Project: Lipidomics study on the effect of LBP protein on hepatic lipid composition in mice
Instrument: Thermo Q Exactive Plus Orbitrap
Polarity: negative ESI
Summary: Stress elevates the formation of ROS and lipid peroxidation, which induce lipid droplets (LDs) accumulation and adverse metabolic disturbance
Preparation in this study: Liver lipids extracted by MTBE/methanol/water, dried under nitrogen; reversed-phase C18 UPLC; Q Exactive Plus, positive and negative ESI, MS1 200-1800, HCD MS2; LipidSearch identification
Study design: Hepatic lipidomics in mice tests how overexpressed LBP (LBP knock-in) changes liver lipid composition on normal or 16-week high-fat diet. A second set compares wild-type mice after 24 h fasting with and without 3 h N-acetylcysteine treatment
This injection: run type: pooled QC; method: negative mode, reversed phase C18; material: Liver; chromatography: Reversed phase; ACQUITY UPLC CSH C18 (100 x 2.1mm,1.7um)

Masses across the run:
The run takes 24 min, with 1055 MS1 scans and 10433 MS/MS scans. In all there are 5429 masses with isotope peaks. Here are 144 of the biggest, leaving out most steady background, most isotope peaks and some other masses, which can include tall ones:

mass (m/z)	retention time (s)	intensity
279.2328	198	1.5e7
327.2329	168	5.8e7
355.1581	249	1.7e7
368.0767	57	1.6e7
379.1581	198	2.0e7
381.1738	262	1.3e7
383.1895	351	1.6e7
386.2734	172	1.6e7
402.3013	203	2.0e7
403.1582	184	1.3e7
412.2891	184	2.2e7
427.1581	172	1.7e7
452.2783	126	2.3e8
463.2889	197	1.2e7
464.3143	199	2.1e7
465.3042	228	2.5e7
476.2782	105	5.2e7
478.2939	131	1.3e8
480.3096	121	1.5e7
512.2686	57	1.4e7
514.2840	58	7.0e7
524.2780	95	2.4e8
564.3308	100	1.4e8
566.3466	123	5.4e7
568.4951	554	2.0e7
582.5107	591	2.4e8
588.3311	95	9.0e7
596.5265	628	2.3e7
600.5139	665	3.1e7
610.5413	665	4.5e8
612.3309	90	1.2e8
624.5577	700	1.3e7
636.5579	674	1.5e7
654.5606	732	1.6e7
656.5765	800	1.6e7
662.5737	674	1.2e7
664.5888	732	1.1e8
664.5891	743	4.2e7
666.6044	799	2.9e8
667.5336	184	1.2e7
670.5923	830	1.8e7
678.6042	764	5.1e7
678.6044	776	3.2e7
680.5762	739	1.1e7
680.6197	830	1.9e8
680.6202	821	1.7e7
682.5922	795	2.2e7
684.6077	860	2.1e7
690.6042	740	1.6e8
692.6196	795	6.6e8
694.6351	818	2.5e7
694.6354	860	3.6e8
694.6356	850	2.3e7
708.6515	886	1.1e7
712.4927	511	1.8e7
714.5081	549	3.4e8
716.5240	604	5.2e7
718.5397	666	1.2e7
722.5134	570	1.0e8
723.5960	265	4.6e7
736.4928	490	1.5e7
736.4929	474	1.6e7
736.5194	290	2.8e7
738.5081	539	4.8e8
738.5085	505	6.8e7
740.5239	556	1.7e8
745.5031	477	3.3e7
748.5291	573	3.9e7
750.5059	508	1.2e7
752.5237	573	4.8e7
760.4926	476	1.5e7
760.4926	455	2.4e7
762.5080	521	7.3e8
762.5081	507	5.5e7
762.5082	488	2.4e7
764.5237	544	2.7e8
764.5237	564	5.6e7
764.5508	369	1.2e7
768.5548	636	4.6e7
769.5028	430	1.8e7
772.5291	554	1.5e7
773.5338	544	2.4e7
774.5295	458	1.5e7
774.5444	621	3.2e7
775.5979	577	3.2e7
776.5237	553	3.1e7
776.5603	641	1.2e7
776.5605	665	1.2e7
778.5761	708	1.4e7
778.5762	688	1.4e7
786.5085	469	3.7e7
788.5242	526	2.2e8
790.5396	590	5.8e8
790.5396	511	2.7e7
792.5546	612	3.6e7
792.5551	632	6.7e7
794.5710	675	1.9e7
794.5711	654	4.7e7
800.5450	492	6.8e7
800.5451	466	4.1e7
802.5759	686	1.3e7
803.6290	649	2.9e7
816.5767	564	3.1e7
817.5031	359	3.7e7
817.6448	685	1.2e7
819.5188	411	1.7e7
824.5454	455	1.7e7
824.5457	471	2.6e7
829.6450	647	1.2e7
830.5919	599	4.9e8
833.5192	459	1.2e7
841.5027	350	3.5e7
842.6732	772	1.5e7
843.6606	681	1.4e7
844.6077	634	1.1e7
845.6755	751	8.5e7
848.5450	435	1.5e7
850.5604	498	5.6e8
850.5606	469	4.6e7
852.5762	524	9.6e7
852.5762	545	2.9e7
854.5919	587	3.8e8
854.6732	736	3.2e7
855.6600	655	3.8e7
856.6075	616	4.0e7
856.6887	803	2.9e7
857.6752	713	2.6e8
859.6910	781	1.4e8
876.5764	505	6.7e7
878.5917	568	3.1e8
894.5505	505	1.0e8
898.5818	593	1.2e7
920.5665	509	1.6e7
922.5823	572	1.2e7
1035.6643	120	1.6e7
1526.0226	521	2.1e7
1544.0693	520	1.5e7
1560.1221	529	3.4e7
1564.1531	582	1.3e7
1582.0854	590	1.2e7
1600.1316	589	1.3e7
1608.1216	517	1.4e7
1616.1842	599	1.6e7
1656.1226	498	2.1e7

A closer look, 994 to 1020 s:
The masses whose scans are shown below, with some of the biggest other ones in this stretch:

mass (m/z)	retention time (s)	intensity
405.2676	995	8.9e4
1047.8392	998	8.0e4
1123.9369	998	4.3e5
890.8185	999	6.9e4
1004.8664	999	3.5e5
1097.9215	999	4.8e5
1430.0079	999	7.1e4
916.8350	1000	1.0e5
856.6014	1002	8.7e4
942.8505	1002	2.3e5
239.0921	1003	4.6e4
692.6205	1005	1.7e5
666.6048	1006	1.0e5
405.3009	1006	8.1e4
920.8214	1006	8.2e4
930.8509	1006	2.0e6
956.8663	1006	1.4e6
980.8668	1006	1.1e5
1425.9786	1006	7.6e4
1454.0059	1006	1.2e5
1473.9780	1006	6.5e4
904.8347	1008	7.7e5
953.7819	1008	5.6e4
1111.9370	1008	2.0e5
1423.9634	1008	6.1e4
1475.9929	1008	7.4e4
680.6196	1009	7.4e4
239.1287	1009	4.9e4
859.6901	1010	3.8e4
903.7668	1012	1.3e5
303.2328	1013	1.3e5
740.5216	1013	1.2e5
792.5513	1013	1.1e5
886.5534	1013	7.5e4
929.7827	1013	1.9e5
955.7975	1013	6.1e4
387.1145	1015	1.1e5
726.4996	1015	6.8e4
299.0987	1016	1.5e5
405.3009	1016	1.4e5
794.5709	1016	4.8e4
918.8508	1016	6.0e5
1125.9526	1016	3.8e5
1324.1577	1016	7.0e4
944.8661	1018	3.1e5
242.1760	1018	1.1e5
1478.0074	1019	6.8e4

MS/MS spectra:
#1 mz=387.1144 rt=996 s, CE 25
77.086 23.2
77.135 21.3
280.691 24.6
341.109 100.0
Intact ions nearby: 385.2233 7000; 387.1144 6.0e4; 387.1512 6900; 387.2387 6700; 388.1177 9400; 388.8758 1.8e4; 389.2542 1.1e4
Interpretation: Composition C13H23O13-; not identified further. Estimated probability 0.92.
Assigned peaks:
  341.109 C12H21O11- loss of CH2O2

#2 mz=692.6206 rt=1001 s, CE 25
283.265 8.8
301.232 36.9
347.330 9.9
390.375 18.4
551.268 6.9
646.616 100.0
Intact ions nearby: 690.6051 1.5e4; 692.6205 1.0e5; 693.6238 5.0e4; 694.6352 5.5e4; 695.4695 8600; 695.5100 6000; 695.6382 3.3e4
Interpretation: Composition C43H82NO5-; not identified further.

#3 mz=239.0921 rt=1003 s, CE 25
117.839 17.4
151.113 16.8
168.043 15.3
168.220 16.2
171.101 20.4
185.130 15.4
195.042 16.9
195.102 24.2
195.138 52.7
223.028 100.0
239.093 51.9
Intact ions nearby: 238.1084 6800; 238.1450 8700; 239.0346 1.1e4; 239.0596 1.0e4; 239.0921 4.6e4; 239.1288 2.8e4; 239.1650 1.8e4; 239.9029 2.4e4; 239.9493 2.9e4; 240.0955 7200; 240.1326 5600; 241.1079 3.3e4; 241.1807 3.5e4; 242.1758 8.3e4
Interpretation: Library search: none. No formula scored well. The spectrum may be mixed.

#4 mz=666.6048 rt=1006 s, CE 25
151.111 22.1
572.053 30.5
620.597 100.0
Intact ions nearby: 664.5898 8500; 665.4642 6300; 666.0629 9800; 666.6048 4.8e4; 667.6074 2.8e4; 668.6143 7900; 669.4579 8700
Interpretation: Best ion formula, uncertain: C41H80NO5-. Estimated probability 0.88. Likely class: Sphingolipids.
Assigned peaks:
  620.597 C40H78NO3- loss of CH2O2

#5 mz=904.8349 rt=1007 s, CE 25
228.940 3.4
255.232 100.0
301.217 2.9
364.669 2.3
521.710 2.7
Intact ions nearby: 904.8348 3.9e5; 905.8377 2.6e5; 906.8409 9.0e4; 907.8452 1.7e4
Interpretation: Best ion formula, uncertain: C57H110NO6-. Estimated probability 0.88.
Assigned peaks:
  255.232 C16H31O2-

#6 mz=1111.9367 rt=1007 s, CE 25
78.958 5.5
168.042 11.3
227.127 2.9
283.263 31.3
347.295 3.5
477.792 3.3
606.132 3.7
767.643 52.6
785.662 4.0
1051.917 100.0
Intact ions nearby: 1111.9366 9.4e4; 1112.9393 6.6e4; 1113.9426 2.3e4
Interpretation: Best ion formula, uncertain: C65H128N2O9P-. Estimated probability 0.58.
Possible structures for C64H127N2O7P [M+HCOO]- (probability):
  0.25 CCCCCCCCCCCCC=CC(OC(=O)CCCCCCCCCCCCCCCCC)C(COP(=O)([O-])OCC[N+](C)(C)C)NC(=O)CCCCCCCCCCCCCCCCCCCCCCC
  0.75 something else
Assigned peaks:
  1051.917 C63H124N2O7P- loss of C2H4O2
  767.643 C45H88N2O5P-
  283.263 C18H35O2-
  168.042 C4H11NO4P-

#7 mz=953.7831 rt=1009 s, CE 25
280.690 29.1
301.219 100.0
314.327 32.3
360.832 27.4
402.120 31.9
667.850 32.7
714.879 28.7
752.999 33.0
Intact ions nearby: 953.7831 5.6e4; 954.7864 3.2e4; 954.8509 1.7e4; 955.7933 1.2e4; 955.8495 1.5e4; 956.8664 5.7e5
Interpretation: Best ion formula, uncertain: C60H105O8-. Much of the strong signal is not assigned to this ion.

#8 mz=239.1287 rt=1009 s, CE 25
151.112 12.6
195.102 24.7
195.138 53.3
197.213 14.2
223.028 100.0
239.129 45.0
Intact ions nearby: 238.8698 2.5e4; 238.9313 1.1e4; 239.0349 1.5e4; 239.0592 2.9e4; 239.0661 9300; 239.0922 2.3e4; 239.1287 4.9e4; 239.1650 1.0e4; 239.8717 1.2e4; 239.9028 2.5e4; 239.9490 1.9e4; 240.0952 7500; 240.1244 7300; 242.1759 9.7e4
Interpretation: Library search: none. No formula scored well. Mass differences fit CO2 to 195.138. The spectrum may be mixed.

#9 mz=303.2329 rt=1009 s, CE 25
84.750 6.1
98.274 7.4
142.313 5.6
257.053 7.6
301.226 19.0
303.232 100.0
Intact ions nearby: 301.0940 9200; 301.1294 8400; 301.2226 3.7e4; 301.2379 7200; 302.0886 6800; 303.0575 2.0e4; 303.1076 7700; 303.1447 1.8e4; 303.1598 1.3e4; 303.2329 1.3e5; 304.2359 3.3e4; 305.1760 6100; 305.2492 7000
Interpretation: Composition C20H31O2-; not identified further. May be an in-source fragment.

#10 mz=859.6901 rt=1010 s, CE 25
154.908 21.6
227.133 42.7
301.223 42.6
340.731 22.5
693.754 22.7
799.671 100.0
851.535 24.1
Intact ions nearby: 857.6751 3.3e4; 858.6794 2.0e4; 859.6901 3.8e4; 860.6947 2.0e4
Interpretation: Composition C48H96N2O8P-; not identified further. A better scan would help confirm this.

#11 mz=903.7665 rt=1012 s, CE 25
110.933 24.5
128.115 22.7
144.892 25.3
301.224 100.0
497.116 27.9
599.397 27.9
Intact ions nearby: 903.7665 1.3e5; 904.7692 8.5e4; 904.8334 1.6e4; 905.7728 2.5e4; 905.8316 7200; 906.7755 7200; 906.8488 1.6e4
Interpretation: Best ion formula, uncertain: C56H103O8-. Much of the strong signal is not assigned to this ion.

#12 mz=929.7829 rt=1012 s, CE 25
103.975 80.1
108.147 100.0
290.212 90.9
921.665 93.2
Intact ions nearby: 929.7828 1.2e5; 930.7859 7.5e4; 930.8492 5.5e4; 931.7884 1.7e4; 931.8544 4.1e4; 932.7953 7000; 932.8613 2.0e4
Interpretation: Best ion formula, uncertain: C58H105O8-. Much of the strong signal is not assigned to this ion.

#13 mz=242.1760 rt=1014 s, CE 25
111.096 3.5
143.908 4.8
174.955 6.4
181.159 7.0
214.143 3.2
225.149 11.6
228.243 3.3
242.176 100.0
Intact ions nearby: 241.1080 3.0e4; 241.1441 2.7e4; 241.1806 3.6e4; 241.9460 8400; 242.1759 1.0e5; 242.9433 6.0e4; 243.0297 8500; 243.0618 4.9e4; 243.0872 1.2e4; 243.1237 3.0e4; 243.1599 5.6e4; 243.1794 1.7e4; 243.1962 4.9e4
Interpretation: Best ion formula, uncertain: C13H24NO3-. A better scan would help confirm this.

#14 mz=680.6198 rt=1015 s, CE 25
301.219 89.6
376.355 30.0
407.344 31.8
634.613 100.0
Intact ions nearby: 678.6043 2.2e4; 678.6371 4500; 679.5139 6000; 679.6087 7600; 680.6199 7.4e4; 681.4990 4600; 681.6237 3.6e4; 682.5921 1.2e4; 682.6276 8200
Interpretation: Best ion formula, uncertain: C42H82NO5-.

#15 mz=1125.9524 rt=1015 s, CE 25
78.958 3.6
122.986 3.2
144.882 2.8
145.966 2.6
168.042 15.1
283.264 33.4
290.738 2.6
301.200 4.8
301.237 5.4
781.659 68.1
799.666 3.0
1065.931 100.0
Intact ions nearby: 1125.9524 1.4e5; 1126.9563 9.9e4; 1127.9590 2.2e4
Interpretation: Tentatively CCCCCCCCCCCCCC=CC(OC(=O)CCCCCCCCCCCCCCCCC)C(COP(=O)([O-])OCC[N+](C)(C)C)NC(=O)CCCCCCCCCCCCCCCCCCCCCCC or a related isomer (C65H129N2O7P, [M+HCOO]-). Estimated probability 0.51.
Possible structures for C65H129N2O7P [M+HCOO]- (probability):
  0.16 CCCCCCCCCCCCCC=CC(OC(=O)CCCCCCCCCCCCCCCCC)C(COP(=O)([O-])OCC[N+](C)(C)C)NC(=O)CCCCCCCCCCCCCCCCCCCCCCC
  0.07 CCCCCCCCCCCC=CC(OC(=O)CCCCCCCCCCCCCCCCC)C(COP(=O)([O-])OCC[N+](C)(C)C)NC(=O)CCCCCCCCCCCCCCCCCCCCCCCCC
  0.77 something else
Assigned peaks:
  1065.931 C64H126N2O7P- loss of C2H4O2
  781.659 C46H90N2O5P-
  283.264 C18H35O2-
  168.042 C4H11NO4P-

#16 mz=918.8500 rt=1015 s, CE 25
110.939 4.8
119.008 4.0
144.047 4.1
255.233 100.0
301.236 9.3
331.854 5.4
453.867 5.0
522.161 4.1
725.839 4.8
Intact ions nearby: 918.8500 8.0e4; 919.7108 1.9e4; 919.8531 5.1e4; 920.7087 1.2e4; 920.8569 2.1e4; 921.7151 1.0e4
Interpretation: Best ion formula, uncertain: C58H112NO6-. Estimated probability 0.85. Likely class: Fatty Acyls.
Assigned peaks:
  255.233 C16H31O2-

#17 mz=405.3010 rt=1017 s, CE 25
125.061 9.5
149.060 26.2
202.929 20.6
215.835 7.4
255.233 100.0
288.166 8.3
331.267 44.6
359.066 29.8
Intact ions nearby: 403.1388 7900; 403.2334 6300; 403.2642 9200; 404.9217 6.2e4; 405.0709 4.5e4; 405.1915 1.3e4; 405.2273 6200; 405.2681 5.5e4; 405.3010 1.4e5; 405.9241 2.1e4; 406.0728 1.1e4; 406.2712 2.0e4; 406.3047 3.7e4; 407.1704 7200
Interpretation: Composition C25H41O4-; not identified further. A better scan would help confirm this. Estimated probability 0.97. The spectrum may be mixed.
Assigned peaks:
  255.233 C16H31O2- loss of C9H10O2
  149.060 C9H9O2-
  125.061 C7H9O2-

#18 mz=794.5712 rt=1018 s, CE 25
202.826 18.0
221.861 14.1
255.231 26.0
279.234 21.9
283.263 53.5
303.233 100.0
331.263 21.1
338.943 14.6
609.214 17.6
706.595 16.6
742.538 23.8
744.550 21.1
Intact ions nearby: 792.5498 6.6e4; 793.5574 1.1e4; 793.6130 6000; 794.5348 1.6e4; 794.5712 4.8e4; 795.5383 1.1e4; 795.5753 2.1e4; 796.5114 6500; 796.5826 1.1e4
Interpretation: Composition C45H81NO8P-; not identified further. Estimated probability 0.99. Likely class: Glycerophospholipids.
Assigned peaks:
  742.538 C41H77NO8P- loss of C4H4
  331.263 C22H35O2-
  303.233 C20H31O2-
  283.263 C18H35O2-

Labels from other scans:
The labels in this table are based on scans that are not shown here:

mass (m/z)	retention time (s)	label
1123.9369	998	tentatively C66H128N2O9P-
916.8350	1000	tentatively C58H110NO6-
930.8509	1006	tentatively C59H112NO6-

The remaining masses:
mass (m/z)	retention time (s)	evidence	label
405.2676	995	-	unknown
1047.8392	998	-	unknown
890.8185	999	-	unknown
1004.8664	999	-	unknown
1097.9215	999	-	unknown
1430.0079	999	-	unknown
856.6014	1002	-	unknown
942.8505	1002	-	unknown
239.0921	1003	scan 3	unknown
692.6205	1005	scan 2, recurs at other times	probably C43H82NO5- (perhaps background, or a peak's tail)
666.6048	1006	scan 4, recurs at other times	tentatively C41H80NO5- (perhaps background, or a peak's tail)
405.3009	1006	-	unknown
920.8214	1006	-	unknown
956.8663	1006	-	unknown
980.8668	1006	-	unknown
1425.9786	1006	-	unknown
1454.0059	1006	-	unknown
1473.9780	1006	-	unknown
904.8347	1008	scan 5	tentatively C57H110NO6-
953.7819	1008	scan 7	tentatively C60H105O8- (the spectrum may be mixed)
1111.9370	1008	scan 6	tentatively C65H128N2O9P-
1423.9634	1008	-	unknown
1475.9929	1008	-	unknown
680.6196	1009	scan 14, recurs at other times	tentatively C42H82NO5- (perhaps background, or a peak's tail)
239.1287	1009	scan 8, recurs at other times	unknown (perhaps background, or a peak's tail)
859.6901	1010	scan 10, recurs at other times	probably C48H96N2O8P- (perhaps background, or a peak's tail)
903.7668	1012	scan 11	tentatively C56H103O8- (the spectrum may be mixed)
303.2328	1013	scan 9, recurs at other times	probably C20H31O2- (perhaps background, or a peak's tail)
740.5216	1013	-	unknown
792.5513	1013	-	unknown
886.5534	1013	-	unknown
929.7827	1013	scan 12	tentatively C58H105O8- (the spectrum may be mixed)
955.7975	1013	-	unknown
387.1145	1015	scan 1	C13H23O13-
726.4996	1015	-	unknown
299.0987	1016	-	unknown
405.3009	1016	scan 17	probably C25H41O4- (the spectrum may be mixed)
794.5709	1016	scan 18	C45H81NO8P-
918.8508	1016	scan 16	tentatively C58H112NO6-
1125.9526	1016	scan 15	tentatively CCCCCCCCCCCCCC=CC(OC(=O)CCCCCCCCCCCCCCCCC)C(COP(=O)([O-])OCC[N+](C)(C)C)NC(=O)CCCCCCCCCCCCCCCCCCCCCCC or an isomer, C65H129N2O7P [M+HCOO]-
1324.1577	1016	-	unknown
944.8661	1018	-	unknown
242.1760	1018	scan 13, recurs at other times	tentatively C13H24NO3- (perhaps background, or a peak's tail)
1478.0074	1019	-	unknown